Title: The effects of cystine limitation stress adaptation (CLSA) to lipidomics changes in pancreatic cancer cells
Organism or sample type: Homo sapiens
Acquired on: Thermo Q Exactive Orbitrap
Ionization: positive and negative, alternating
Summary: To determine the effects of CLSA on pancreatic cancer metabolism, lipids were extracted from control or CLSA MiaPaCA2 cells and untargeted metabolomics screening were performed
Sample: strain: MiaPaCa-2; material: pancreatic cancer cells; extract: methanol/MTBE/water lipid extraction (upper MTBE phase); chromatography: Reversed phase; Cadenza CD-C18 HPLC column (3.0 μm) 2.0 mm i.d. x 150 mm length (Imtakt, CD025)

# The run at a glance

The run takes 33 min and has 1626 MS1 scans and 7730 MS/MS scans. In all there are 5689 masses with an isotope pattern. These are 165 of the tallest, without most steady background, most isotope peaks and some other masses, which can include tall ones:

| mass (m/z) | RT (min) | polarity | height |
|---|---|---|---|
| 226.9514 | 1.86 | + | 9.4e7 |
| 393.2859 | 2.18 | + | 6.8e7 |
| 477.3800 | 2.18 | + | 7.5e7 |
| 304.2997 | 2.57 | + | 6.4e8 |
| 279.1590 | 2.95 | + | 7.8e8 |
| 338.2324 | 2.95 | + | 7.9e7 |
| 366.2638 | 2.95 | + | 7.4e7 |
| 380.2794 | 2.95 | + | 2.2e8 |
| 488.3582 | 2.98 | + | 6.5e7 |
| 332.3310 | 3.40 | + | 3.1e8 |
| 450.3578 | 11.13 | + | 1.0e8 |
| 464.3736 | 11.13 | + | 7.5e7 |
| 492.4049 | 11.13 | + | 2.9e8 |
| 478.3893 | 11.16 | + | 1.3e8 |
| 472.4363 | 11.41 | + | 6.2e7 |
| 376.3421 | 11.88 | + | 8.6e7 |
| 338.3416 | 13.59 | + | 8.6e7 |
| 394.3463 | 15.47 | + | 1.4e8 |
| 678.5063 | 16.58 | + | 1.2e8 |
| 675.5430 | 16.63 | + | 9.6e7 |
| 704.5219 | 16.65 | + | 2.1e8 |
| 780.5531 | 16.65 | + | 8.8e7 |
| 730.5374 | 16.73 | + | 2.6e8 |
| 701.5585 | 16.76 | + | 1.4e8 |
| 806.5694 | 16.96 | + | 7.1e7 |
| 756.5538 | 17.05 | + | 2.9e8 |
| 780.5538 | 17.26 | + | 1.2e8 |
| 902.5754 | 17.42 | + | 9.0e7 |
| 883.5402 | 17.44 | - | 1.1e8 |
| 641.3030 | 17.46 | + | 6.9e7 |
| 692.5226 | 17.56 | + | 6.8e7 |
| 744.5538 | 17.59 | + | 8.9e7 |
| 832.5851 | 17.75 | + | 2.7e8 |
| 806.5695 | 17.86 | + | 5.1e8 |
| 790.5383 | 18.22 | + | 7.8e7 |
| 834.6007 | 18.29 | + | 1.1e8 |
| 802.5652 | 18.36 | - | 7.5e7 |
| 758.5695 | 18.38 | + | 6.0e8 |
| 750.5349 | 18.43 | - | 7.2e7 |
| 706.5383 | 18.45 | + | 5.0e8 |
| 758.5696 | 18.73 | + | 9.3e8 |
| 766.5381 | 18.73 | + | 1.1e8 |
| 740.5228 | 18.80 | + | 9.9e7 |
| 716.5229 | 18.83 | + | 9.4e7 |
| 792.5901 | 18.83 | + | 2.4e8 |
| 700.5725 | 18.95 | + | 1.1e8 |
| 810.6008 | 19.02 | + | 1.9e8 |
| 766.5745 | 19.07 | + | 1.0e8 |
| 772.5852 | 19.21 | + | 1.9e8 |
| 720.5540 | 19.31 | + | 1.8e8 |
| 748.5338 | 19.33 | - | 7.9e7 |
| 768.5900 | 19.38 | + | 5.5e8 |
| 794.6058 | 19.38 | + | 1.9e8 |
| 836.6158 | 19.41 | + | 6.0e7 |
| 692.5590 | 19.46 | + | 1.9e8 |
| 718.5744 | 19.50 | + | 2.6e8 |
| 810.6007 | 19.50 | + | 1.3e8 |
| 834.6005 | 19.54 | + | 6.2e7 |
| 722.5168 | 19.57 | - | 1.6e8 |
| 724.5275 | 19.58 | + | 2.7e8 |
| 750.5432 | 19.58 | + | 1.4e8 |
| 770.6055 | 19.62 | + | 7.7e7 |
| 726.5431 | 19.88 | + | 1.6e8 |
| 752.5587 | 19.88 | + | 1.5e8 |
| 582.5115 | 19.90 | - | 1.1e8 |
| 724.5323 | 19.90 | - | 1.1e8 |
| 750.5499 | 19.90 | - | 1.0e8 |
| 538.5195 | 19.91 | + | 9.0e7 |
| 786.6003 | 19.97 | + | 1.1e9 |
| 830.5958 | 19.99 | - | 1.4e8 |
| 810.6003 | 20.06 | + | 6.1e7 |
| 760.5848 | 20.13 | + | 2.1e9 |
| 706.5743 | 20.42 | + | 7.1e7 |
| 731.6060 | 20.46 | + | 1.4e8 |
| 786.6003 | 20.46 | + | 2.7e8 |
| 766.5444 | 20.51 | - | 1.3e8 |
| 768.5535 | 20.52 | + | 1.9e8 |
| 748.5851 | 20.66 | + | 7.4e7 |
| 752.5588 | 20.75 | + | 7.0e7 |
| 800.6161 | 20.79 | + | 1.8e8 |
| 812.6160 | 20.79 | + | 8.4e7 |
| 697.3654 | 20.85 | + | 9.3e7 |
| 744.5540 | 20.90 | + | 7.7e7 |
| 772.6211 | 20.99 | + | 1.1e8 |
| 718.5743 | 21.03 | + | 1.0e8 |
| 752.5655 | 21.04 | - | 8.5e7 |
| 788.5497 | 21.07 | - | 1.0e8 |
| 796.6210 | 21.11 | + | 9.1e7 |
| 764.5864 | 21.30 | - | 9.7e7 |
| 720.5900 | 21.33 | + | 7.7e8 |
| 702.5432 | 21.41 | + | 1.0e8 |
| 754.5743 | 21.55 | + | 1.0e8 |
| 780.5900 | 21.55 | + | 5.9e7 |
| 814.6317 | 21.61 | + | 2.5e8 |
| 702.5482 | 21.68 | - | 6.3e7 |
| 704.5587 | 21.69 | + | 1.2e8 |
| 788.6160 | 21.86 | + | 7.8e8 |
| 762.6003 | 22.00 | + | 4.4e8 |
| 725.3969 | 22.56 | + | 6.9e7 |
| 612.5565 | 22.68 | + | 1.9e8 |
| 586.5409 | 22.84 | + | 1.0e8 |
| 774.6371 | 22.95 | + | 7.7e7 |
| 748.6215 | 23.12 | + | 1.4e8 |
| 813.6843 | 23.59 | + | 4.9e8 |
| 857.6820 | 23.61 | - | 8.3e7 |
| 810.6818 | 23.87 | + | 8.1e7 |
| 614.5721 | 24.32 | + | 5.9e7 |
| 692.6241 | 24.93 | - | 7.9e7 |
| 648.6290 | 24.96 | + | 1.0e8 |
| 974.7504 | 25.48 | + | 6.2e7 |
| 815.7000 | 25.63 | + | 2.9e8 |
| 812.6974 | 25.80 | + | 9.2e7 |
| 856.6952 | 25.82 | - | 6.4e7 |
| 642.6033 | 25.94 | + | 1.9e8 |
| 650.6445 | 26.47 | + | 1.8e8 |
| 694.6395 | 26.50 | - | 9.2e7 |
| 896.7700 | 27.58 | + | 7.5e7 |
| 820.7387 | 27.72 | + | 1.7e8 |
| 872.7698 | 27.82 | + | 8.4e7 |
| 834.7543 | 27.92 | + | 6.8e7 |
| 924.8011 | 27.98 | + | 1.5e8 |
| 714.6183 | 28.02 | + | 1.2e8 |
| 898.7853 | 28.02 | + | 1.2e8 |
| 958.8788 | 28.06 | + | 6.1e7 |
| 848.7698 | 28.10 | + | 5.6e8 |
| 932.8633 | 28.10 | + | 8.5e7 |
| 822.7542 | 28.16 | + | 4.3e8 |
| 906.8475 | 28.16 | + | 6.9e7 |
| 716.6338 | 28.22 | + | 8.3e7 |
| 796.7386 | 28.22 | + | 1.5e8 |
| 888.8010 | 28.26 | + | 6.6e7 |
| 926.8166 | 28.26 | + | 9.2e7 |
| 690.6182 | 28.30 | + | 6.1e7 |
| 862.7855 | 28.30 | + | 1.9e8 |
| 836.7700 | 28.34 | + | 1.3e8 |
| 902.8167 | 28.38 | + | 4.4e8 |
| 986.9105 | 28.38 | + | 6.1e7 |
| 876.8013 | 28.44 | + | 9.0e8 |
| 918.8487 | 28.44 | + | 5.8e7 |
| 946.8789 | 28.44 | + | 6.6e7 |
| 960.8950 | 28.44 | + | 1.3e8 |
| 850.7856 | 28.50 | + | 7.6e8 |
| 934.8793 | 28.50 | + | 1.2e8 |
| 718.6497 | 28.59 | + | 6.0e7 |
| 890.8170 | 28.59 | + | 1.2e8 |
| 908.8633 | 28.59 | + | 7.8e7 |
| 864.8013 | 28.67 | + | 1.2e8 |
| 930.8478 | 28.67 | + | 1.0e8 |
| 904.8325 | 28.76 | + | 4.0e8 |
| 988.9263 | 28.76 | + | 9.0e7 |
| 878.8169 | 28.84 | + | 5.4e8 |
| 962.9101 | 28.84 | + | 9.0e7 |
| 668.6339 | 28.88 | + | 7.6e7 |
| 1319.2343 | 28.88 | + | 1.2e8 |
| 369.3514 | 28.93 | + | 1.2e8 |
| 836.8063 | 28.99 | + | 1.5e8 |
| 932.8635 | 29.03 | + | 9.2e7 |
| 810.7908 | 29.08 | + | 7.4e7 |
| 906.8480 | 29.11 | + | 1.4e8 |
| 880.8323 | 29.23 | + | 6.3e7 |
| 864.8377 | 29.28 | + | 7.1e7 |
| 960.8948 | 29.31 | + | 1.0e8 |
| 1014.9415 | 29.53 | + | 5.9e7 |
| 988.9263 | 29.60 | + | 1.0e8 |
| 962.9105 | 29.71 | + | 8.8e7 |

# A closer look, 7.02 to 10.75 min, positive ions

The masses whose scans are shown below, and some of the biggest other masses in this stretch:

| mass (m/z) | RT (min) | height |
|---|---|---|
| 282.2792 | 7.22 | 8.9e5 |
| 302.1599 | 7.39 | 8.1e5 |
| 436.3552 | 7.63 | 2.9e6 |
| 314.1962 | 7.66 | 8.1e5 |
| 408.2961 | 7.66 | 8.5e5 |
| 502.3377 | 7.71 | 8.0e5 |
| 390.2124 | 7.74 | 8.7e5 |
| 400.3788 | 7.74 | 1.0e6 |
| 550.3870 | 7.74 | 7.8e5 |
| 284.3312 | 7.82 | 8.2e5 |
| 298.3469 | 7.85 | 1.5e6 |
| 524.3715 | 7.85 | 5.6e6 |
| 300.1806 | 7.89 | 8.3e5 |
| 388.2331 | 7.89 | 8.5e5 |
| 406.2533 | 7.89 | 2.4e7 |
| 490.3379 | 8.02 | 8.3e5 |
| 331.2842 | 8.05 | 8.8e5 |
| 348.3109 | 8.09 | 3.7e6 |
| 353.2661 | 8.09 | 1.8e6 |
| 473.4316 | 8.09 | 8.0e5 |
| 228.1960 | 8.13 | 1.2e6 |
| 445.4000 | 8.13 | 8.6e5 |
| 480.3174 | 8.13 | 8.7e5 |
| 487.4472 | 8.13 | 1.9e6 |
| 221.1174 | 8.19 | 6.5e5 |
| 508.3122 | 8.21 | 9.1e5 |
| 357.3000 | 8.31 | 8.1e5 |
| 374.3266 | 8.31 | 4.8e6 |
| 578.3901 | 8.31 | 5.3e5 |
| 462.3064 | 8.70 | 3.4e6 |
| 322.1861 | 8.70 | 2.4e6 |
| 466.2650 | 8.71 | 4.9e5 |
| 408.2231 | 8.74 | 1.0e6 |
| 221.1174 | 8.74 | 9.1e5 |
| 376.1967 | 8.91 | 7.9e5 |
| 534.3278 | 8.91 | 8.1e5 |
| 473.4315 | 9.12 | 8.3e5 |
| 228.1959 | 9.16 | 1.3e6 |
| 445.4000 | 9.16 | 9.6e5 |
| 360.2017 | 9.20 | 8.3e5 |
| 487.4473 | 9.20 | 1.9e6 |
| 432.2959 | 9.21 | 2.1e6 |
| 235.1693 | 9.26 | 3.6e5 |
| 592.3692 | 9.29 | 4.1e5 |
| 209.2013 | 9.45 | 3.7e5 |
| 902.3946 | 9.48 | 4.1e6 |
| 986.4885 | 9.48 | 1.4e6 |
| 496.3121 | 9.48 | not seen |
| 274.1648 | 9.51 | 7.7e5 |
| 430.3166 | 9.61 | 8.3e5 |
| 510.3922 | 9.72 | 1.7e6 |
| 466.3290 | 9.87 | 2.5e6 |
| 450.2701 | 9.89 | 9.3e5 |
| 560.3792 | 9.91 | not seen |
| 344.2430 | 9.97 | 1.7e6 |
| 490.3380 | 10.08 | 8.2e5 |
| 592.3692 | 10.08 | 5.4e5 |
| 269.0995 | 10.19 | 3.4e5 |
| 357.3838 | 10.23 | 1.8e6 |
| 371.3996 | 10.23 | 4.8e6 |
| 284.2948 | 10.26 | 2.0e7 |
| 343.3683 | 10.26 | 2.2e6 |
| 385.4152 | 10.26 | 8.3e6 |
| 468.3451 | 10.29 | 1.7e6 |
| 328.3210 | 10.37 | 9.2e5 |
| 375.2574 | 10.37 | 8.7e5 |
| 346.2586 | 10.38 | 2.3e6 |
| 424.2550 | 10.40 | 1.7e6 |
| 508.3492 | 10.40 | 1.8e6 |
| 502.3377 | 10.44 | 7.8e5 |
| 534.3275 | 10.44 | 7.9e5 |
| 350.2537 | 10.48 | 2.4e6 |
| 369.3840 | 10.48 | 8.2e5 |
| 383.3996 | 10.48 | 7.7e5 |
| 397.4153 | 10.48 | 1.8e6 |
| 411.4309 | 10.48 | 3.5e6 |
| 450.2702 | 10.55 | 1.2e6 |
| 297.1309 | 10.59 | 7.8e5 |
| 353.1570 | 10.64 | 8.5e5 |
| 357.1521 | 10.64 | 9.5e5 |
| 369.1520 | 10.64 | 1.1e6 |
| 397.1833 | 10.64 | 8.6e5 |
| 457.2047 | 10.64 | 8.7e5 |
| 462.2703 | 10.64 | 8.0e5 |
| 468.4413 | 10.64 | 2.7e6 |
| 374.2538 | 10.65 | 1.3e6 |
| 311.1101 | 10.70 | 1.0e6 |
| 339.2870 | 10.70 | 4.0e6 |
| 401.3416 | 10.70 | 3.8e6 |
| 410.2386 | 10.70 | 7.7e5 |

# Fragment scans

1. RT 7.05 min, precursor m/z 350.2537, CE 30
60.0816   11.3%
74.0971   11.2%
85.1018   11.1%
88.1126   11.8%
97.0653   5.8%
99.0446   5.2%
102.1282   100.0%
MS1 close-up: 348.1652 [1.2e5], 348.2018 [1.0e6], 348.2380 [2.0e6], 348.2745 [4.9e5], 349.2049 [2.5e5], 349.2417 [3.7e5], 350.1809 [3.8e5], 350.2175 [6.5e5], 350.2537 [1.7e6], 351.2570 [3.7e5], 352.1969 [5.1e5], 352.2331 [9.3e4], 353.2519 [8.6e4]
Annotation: Best ion formula, uncertain: C17H36NO6+.
Peaks:
85.1018 C6H13+
97.0653 C6H9O+
99.0446 C5H7O2+

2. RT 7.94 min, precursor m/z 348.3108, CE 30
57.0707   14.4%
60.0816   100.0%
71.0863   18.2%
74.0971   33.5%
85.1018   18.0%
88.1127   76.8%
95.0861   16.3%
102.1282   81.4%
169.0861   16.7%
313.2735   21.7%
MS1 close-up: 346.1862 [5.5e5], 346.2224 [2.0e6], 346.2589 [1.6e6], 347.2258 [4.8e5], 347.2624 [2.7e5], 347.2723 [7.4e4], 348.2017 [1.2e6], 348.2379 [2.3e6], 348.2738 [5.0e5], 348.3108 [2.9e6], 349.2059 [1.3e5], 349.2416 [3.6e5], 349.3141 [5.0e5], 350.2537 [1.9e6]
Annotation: The ion is C19H42NO4+.
Peaks:
57.0707 C4H9+
71.0863 C5H11+
85.1018 C6H13+
95.0861 C7H11+
313.2735 C19H37O3+

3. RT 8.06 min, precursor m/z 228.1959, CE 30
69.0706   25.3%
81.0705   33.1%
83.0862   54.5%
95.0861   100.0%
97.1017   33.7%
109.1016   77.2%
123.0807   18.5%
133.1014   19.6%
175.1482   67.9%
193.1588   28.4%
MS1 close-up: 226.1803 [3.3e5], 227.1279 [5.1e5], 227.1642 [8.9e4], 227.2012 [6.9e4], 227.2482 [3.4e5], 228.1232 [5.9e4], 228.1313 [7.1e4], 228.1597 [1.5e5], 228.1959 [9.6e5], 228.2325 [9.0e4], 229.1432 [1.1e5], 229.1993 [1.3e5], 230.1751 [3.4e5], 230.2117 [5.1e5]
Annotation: The ion is C13H26NO2+. Likely class: Fatty Acyls.
Peaks:
69.0706 C5H9+
81.0705 C6H9+
83.0862 C6H11+
95.0861 C7H11+
97.1017 C7H13+
109.1016 C8H13+
123.0807 C8H11O+
133.1014 C10H13+
175.1482 C13H19+
193.1588 C13H21O+

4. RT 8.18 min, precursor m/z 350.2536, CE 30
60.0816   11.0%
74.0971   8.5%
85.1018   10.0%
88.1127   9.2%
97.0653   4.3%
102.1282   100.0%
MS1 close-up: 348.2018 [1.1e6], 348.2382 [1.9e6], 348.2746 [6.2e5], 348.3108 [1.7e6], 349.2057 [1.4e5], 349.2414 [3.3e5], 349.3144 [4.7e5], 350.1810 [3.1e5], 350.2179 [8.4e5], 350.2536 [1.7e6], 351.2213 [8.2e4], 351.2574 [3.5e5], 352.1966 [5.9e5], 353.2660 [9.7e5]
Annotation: Best ion formula, uncertain: C17H36NO6+.
Peaks:
85.1018 C6H13+
97.0653 C6H9O+

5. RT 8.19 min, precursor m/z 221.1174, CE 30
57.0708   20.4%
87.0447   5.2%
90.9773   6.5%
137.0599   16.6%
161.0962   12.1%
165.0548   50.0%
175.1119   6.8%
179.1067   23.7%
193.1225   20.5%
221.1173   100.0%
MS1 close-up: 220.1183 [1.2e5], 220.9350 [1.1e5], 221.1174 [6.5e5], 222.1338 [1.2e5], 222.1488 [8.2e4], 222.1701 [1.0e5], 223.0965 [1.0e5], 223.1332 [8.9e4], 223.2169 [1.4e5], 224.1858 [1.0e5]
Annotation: The ion is C13H17O3+.
Peaks:
57.0708 C4H9+
87.0447 C4H7O2+
137.0599 C8H9O2+
161.0962 C11H13O+
165.0548 C9H9O3+
175.1119 C12H15O+
179.1067 C11H15O2+
193.1225 C12H17O2+
221.1173 C13H17O3+ (precursor)

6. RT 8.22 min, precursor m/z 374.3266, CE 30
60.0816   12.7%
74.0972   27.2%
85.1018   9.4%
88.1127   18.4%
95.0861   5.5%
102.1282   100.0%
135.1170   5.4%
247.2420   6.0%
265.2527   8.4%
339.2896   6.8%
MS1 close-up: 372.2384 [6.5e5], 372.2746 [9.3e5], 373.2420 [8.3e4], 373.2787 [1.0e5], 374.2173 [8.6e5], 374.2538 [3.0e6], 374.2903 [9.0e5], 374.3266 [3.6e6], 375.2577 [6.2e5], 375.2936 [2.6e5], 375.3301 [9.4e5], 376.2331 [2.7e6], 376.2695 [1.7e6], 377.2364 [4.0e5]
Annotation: The ion is C21H44NO4+.
Peaks:
85.1018 C6H13+
95.0861 C7H11+
135.1170 C10H15+
247.2420 C18H31+
265.2527 C18H33O+
339.2896 C21H39O3+

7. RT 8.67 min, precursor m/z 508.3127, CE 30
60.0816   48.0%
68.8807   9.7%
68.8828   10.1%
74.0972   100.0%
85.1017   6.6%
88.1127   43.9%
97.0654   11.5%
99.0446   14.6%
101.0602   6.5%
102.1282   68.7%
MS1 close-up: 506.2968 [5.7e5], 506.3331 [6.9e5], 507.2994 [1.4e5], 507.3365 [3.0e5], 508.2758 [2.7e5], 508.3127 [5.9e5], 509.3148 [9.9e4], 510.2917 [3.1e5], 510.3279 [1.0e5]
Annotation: Low-mass fragments fit 102.1282 C6H16N+, 101.0602 C5H9O2+, 99.0446 C5H7O2+, 97.0654 C6H9O+, 88.1127 C5H14N+, 85.1017 C6H13+, 74.0972 C4H12N+.

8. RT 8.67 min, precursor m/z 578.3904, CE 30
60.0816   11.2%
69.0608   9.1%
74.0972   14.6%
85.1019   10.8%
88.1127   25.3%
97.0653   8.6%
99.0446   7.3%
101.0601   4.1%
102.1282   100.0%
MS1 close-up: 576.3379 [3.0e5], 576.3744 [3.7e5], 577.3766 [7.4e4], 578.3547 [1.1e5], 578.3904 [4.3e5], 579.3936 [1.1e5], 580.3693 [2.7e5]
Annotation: Candidate ion formulas, none certain: C29H56NO10+ 0.73. Assuming C29H56NO10+: fragment formulas: 101.0601 C5H9O2+, 99.0446 C5H7O2+, 97.0653 C6H9O+, 85.1019 C6H13+.

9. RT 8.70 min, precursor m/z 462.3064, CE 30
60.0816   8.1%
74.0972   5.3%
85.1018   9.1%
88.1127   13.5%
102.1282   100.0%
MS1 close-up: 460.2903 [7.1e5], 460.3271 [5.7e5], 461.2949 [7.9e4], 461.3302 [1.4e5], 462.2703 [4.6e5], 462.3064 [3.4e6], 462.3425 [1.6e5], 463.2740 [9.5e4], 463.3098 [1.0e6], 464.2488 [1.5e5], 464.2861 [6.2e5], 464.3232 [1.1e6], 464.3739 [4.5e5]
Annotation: Low-mass fragments fit 102.1282 C6H16N+, 88.1127 C5H14N+, 85.1018 C6H13+, 74.0972 C4H12N+. Candidate ion formulas, none certain: C23H44NO8+ 0.84.

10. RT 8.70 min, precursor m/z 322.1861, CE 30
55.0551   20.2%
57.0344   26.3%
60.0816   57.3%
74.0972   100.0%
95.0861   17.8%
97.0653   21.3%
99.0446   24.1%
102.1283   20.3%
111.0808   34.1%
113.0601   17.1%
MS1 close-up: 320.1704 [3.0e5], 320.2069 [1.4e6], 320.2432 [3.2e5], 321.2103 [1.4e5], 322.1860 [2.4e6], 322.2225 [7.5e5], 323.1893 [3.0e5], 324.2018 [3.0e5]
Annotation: Best ion formula, uncertain: C14H28NO7+.
Peaks:
55.0551 C4H7+
57.0344 C3H5O+
95.0861 C7H11+
97.0653 C6H9O+
99.0446 C5H7O2+
111.0808 C7H11O+
113.0601 C6H9O2+

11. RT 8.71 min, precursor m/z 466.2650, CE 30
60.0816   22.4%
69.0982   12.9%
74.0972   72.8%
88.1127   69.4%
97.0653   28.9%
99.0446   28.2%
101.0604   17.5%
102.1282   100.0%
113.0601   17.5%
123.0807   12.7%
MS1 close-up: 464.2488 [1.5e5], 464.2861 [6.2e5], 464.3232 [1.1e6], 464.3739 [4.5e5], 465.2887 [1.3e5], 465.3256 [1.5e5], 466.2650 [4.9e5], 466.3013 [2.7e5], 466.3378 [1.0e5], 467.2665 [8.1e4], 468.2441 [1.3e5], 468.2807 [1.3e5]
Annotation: Best ion formula, uncertain: C21H40NO10+. The call may need more than this one scan.
Peaks:
97.0653 C6H9O+
99.0446 C5H7O2+
101.0604 C5H9O2+
113.0601 C6H9O2+
123.0807 C8H11O+

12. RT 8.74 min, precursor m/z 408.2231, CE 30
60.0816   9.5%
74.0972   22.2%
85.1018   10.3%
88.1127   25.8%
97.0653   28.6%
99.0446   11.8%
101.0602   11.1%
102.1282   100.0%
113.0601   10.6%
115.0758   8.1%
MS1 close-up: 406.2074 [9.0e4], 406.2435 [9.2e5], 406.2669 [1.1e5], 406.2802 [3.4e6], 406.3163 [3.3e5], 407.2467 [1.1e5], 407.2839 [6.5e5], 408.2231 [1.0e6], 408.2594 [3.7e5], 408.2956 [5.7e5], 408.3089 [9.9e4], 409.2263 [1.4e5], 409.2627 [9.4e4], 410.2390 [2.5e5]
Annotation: Best ion formula, uncertain: C18H34NO9+. The spectrum may be mixed.
Peaks:
85.1018 C6H13+
97.0653 C6H9O+
99.0446 C5H7O2+
101.0602 C5H9O2+
113.0601 C6H9O2+
115.0758 C6H11O2+

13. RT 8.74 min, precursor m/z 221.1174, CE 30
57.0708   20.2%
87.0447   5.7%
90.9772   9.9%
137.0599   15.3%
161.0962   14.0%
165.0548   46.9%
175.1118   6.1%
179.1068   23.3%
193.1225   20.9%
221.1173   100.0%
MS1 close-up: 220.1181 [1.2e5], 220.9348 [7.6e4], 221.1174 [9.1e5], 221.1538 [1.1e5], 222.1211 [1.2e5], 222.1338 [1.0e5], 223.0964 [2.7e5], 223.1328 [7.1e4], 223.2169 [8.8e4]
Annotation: The ion is C13H17O3+.
Peaks:
57.0708 C4H9+
87.0447 C4H7O2+
137.0599 C8H9O2+
161.0962 C11H13O+
165.0548 C9H9O3+
175.1118 C12H15O+
179.1068 C11H15O2+
193.1225 C12H17O2+
221.1173 C13H17O3+ (precursor)

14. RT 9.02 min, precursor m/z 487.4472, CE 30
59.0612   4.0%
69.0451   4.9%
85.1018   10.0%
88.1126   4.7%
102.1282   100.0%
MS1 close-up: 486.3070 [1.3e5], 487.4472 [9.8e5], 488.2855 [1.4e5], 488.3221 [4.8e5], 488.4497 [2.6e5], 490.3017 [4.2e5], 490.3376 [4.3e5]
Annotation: Precursor ion composition C28H59N2O4+; no structure assigned.
Peaks:
59.0612 C2H7N2+
69.0451 C3H5N2+
85.1018 C6H13+
88.1126 C5H14N+
102.1282 C6H16N+

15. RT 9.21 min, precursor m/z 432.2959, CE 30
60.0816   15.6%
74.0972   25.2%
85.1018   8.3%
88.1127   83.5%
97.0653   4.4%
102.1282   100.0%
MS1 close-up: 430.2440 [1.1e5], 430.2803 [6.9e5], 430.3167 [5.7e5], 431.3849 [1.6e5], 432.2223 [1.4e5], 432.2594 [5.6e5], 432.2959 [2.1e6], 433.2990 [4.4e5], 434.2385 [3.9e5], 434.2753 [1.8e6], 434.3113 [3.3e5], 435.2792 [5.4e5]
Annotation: Best ion formula, uncertain: C22H42NO7+.
Peaks:
85.1018 C6H13+
97.0653 C6H9O+

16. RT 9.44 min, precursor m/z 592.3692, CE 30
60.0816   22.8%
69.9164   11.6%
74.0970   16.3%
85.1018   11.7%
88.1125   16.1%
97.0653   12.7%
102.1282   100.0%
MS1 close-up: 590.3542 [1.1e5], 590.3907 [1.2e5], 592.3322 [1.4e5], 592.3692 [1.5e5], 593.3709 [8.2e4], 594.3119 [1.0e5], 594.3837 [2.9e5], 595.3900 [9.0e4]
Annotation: Candidate ion formulas, none certain: C29H54NO11+ 0.83. Assuming C29H54NO11+: assigned ions: 97.0653 C6H9O+, 85.1018 C6H13+.

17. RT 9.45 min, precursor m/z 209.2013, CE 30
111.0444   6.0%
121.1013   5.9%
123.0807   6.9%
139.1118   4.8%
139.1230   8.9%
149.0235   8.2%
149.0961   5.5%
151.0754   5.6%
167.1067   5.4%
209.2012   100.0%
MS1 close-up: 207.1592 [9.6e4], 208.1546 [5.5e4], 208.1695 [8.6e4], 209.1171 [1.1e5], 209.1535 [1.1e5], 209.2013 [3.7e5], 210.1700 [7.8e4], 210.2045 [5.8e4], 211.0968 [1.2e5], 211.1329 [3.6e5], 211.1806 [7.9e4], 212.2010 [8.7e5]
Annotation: Best ion formula, uncertain: C13H25N2+. The call may need more than this one scan.

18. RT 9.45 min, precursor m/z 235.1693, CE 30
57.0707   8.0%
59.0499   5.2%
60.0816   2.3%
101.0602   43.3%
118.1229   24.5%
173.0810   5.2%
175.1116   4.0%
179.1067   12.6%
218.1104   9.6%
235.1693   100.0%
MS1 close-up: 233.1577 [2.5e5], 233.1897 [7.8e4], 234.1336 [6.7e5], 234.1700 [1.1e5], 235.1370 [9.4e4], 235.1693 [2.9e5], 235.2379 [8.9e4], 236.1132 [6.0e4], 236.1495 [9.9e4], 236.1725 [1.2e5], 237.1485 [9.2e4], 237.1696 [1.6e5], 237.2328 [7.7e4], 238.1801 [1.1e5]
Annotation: Precursor loses C4H8 to 179.1067. Low-mass fragments fit 101.0602 C5H9O2+, 59.0499 C3H7O+.

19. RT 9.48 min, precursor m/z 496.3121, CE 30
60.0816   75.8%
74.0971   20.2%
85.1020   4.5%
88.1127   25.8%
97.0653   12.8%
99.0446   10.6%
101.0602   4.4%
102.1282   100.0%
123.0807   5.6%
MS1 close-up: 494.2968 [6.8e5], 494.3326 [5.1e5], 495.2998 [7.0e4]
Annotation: Low-mass fragments fit 123.0807 C8H11O+, 102.1282 C6H16N+, 99.0446 C5H7O2+, 97.0653 C6H9O+, 88.1127 C5H14N+, 74.0971 C4H12N+.

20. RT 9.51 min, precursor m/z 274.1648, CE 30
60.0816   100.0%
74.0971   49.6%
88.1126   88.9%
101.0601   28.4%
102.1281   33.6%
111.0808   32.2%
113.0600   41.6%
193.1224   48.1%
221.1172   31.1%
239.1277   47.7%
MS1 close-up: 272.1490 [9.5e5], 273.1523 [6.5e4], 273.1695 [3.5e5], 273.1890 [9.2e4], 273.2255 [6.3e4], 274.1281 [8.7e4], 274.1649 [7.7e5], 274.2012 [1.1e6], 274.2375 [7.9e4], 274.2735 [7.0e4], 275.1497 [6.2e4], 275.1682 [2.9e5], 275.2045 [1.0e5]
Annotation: Precursor loses H2O + NH3 to 239.1277. Low-mass fragments fit 113.0600 C6H9O2+, 111.0808 C7H11O+, 102.1281 C6H16N+, 101.0601 C5H9O2+, 88.1126 C5H14N+, 74.0971 C4H12N+, 60.0816 C3H10N+. The spectrum may be mixed.

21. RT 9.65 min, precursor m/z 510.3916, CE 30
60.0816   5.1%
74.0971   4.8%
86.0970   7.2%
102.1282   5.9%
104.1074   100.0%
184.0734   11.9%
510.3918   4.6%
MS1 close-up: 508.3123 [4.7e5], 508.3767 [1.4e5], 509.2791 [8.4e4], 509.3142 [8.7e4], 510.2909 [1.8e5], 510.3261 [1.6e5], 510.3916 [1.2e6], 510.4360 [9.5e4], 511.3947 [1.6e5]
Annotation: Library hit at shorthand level: LPC O-18:0 | C26H56NO6P | [M+H]+. Compound class: ether lysophosphatidylcholine.
Peaks:
60.0816 C3H10N+
86.0970 C5H12N+
104.1074 C5H14NO+
184.0734 C5H15NO4P+
510.3918 C26H57NO6P+ (precursor)

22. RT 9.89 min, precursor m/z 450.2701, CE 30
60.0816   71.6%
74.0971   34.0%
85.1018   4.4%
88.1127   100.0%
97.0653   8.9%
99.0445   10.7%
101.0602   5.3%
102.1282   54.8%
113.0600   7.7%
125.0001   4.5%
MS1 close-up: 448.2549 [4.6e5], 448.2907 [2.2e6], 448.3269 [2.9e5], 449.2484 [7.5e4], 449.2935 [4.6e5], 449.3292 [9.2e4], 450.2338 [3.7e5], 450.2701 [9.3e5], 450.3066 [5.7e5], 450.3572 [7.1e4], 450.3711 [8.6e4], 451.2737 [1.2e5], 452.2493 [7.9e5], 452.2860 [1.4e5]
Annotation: Low-mass fragments fit 113.0600 C6H9O2+, 102.1282 C6H16N+, 101.0602 C5H9O2+, 99.0445 C5H7O2+, 97.0653 C6H9O+, 88.1127 C5H14N+, 74.0971 C4H12N+. The spectrum may be mixed.

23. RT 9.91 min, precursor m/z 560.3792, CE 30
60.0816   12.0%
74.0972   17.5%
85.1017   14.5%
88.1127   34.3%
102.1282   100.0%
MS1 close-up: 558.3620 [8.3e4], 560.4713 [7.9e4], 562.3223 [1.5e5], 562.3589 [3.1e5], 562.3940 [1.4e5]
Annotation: Candidate ion formulas, none certain: C29H54NO9+ 0.79. Assuming C29H54NO9+: fragment formulas: 102.1282 C6H16N+, 88.1127 C5H14N+, 85.1017 C6H13+, 74.0972 C4H12N+, 60.0816 C3H10N+.

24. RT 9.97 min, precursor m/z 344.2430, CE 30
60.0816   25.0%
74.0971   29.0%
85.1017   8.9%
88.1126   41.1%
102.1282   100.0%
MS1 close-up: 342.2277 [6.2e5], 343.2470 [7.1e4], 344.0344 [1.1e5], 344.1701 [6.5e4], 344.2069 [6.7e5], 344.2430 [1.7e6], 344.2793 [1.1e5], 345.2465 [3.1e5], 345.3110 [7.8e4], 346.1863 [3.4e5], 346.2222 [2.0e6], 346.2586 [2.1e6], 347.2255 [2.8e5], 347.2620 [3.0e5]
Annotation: Best ion formula, uncertain: C18H34NO5+.
Peaks:
60.0816 C3H10N+
74.0971 C4H12N+
85.1017 C6H13+
88.1126 C5H14N+
102.1282 C6H16N+

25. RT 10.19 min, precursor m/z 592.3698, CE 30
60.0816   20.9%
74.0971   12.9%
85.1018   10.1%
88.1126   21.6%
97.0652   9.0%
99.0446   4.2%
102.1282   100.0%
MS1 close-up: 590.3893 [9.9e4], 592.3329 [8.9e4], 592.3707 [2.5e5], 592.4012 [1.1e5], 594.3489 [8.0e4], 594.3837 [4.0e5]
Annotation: Candidate ion formulas, none certain: C29H54NO11+ 0.67. Assuming C29H54NO11+: assigned product ions: 99.0446 C5H7O2+, 97.0652 C6H9O+, 85.1018 C6H13+.

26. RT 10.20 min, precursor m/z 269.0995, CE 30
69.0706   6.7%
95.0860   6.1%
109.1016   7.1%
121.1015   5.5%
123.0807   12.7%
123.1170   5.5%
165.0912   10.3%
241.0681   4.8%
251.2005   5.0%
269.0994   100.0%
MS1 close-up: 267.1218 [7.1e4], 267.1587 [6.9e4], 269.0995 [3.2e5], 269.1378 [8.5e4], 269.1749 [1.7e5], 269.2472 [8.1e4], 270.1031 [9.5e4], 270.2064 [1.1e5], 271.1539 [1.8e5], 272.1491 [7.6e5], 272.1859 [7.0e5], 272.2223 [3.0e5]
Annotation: The ion is C11H18NaO6+. Another ion of the same compound would help confirm this.
Peaks:
69.0706 C5H9+
95.0860 C7H11+
109.1016 C8H13+
121.1015 C9H13+
123.0807 C8H11O+
123.1170 C9H15+
165.0912 C10H13O2+
241.0681 C9H14NaO6+
269.0994 C11H18NaO6+ (precursor)

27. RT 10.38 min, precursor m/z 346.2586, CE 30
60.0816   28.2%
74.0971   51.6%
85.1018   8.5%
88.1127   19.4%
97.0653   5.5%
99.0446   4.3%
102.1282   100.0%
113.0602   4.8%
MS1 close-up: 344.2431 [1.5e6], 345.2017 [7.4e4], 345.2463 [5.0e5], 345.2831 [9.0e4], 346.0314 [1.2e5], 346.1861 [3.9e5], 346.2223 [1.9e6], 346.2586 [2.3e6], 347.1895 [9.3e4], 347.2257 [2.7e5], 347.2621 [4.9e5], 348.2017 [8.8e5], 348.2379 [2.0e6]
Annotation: Best ion formula, uncertain: C18H36NO5+. The spectrum may be mixed.
Peaks:
60.0816 C3H10N+
74.0971 C4H12N+
85.1018 C6H13+
88.1127 C5H14N+
97.0653 C6H9O+
99.0446 C5H7O2+
102.1282 C6H16N+
113.0602 C6H9O2+

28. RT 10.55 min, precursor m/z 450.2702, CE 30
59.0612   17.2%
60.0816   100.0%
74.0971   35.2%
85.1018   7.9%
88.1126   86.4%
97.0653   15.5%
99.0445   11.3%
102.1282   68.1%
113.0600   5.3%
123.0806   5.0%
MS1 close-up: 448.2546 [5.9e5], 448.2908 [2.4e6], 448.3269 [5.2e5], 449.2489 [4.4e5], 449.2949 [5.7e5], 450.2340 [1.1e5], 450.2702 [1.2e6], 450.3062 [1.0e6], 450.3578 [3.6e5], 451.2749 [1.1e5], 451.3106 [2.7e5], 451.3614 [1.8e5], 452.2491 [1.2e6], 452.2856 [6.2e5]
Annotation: Low-mass fragments fit 113.0600 C6H9O2+, 102.1282 C6H16N+, 99.0445 C5H7O2+, 97.0653 C6H9O+, 88.1126 C5H14N+, 85.1018 C6H13+, 74.0971 C4H12N+. The spectrum may be mixed.

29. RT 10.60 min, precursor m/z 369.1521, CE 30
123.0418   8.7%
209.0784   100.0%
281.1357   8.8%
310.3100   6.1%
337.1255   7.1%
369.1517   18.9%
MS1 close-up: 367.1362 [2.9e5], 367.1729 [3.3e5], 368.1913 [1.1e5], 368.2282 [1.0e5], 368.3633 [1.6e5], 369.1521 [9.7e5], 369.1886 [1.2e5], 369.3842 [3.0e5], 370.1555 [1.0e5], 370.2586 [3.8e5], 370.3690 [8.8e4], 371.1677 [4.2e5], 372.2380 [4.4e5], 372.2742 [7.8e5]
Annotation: C16H26NaO8+; most likely C16H26O8 as [M+Na]+. No structure assigned.
Peaks:
123.0418 C5H8NaO2+
209.0784 C9H14NaO4+
281.1357 C13H22NaO5+
337.1255 C15H22NaO7+
369.1517 C16H26NaO8+ (precursor)

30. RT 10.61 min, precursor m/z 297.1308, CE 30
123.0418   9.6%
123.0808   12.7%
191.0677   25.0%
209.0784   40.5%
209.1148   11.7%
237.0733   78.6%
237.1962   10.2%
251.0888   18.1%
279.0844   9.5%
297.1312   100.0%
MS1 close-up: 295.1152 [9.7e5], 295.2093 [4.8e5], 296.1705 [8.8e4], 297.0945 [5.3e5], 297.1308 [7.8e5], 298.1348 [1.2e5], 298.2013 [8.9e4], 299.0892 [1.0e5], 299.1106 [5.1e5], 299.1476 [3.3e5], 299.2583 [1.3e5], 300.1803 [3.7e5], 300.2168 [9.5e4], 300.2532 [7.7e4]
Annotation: Best ion formula, uncertain: C13H22NaO6+.
Peaks:
123.0418 C5H8NaO2+
123.0808 C8H11O+
191.0677 C9H12NaO3+
209.0784 C9H14NaO4+
209.1148 C10H18NaO3+
237.0733 C10H14NaO5+
251.0888 C11H16NaO5+
297.1312 C13H22NaO6+ (precursor)

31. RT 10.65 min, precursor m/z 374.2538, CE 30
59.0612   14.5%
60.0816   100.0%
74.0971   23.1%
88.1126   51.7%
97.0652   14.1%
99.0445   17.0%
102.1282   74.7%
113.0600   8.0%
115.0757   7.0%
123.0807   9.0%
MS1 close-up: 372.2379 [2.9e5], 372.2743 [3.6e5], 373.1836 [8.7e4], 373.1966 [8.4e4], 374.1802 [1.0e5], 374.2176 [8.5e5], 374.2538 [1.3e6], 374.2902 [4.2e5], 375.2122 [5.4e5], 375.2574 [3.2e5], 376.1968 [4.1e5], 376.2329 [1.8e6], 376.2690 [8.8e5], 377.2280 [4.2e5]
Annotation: Best ion formula, uncertain: C19H36NO6+. The spectrum may be mixed.
Peaks:
60.0816 C3H10N+
74.0971 C4H12N+
88.1126 C5H14N+
97.0652 C6H9O+
99.0445 C5H7O2+
102.1282 C6H16N+
113.0600 C6H9O2+
115.0757 C6H11O2+
123.0807 C8H11O+

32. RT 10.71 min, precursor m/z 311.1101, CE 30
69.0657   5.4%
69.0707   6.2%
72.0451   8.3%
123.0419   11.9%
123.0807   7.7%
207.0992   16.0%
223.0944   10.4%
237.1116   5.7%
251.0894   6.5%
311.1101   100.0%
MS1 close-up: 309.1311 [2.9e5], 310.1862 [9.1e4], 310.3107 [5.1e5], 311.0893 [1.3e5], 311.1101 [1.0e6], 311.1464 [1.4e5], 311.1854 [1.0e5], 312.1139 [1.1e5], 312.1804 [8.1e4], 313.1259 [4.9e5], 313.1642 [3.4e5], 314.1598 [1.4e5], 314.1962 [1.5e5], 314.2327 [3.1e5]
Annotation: Precursor loses C2H4O2 to 251.0894. Low-mass fragments fit 123.0807 C8H11O+, 72.0451 C3H6NO+, 69.0707 C5H9+.

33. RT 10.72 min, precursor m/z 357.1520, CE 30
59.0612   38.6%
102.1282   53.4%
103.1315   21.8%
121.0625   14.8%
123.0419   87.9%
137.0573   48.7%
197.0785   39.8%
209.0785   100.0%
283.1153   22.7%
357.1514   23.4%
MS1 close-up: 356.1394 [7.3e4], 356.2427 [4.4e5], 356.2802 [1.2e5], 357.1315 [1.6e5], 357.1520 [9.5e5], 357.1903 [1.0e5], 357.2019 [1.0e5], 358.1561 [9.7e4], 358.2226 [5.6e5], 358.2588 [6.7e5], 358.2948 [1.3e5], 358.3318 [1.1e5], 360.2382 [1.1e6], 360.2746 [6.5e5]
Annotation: C15H26NaO8+; most likely C15H26O8 as [M+Na]+. No structure assigned.
Peaks:
121.0625 C6H10NaO+
123.0419 C5H8NaO2+
137.0573 C6H10NaO2+
197.0785 C8H14NaO4+
209.0785 C9H14NaO4+
283.1153 C12H20NaO6+
357.1514 C15H26NaO8+ (precursor)

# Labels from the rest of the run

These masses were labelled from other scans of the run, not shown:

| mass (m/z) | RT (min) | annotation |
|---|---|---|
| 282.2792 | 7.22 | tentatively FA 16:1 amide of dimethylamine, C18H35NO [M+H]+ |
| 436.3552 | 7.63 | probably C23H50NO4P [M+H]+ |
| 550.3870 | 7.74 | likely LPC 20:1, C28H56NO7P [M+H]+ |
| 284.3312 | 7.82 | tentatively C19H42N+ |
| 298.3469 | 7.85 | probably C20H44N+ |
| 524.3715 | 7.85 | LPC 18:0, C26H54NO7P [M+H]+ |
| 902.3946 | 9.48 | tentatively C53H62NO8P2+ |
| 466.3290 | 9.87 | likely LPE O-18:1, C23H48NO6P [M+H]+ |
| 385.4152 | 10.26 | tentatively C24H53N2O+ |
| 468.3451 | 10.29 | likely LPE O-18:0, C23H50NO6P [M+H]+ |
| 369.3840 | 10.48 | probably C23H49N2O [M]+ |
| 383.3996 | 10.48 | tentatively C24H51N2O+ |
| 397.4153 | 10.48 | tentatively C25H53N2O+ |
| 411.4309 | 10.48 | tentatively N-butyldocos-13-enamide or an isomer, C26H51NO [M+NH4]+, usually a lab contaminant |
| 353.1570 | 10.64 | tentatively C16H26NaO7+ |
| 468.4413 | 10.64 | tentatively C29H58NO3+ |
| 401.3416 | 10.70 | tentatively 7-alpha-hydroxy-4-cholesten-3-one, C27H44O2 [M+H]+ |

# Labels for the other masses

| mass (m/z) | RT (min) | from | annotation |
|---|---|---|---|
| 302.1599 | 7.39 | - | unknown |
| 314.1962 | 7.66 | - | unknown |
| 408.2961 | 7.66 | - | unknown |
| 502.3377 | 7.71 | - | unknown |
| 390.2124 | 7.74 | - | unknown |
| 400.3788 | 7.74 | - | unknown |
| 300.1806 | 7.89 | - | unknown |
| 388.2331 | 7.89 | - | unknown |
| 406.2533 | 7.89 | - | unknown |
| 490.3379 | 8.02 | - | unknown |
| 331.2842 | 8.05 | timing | probably [M+H]+ of the molecule that gives 348.3109 (C19H38O4) |
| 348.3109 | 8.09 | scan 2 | C19H42NO4+, which with 331.2842 and 353.2661 fits [M+NH4]+ of C19H38O4 |
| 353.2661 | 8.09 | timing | probably [M+Na]+ of the molecule that gives 348.3109 (C19H38O4) |
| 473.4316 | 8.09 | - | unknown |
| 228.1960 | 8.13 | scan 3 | C13H26NO2+ |
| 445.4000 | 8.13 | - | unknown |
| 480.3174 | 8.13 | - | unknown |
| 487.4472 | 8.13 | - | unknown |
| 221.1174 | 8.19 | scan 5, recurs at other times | C13H17O3+ (perhaps background, or a peak's tail) |
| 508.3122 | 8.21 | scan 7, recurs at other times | unknown (perhaps background, or a peak's tail) |
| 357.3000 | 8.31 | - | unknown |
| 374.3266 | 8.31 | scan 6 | C21H44NO4+ |
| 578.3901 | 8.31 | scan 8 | unknown |
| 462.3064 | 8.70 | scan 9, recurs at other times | unknown (perhaps background, or a peak's tail) |
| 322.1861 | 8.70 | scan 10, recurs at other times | tentatively C14H28NO7+ (perhaps background, or a peak's tail) |
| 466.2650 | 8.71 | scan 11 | tentatively C21H40NO10+ |
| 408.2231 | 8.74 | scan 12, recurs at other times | tentatively C18H34NO9+ (the spectrum may be mixed) (perhaps background, or a peak's tail) |
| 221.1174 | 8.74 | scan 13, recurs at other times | C13H17O3+ (perhaps background, or a peak's tail) |
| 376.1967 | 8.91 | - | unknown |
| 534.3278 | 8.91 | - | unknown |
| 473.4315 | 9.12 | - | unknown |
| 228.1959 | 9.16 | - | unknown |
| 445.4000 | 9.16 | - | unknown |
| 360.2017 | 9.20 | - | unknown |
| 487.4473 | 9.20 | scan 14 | C28H59N2O4+ |
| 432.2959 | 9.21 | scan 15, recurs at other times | tentatively C22H42NO7+ (perhaps background, or a peak's tail) |
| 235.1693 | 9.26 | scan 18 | unknown |
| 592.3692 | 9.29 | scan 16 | unknown |
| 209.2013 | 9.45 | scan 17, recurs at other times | tentatively C13H25N2+ (perhaps background, or a peak's tail) |
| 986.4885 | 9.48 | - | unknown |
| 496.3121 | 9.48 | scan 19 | unknown |
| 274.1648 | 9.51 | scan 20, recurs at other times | unknown (perhaps background, or a peak's tail) |
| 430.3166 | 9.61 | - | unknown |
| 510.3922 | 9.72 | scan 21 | putatively LPC O-18:0, C26H56NO6P [M+H]+ |
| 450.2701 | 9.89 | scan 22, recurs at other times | unknown (perhaps background, or a peak's tail) |
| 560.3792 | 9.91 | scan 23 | unknown |
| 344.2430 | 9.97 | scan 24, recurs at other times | tentatively C18H34NO5+ (perhaps background, or a peak's tail) |
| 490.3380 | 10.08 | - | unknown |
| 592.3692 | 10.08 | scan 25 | unknown |
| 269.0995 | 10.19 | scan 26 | probably C11H18NaO6+ |
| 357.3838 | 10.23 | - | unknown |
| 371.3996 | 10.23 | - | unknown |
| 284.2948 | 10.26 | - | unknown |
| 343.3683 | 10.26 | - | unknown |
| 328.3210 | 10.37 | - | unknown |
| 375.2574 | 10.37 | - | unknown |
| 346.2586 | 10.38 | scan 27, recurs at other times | tentatively C18H36NO5+ (the spectrum may be mixed) (perhaps background, or a peak's tail) |
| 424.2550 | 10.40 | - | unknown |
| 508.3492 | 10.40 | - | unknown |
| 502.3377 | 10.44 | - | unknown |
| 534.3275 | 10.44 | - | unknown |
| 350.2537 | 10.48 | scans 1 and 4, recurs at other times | tentatively C17H36NO6+ (perhaps background, or a peak's tail) |
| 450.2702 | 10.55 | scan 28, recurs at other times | unknown (perhaps background, or a peak's tail) |
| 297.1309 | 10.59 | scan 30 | tentatively C13H22NaO6+ |
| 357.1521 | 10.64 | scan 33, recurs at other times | probably C15H26O8 [M+Na]+ (perhaps background, or a peak's tail) |
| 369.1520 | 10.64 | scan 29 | probably C16H26O8 [M+Na]+ |
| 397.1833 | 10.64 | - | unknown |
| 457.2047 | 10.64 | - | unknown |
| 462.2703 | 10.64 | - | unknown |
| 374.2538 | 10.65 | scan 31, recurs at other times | tentatively C19H36NO6+ (the spectrum may be mixed) (perhaps background, or a peak's tail) |
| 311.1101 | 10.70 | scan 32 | unknown |
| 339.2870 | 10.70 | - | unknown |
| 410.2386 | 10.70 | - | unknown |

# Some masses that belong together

- At 8.09 min, 3 masses probably come from one molecule, C19H38O4: 348.3109 [M+NH4]+, 331.2842 [M+H]+ and 353.2661 [M+Na]+.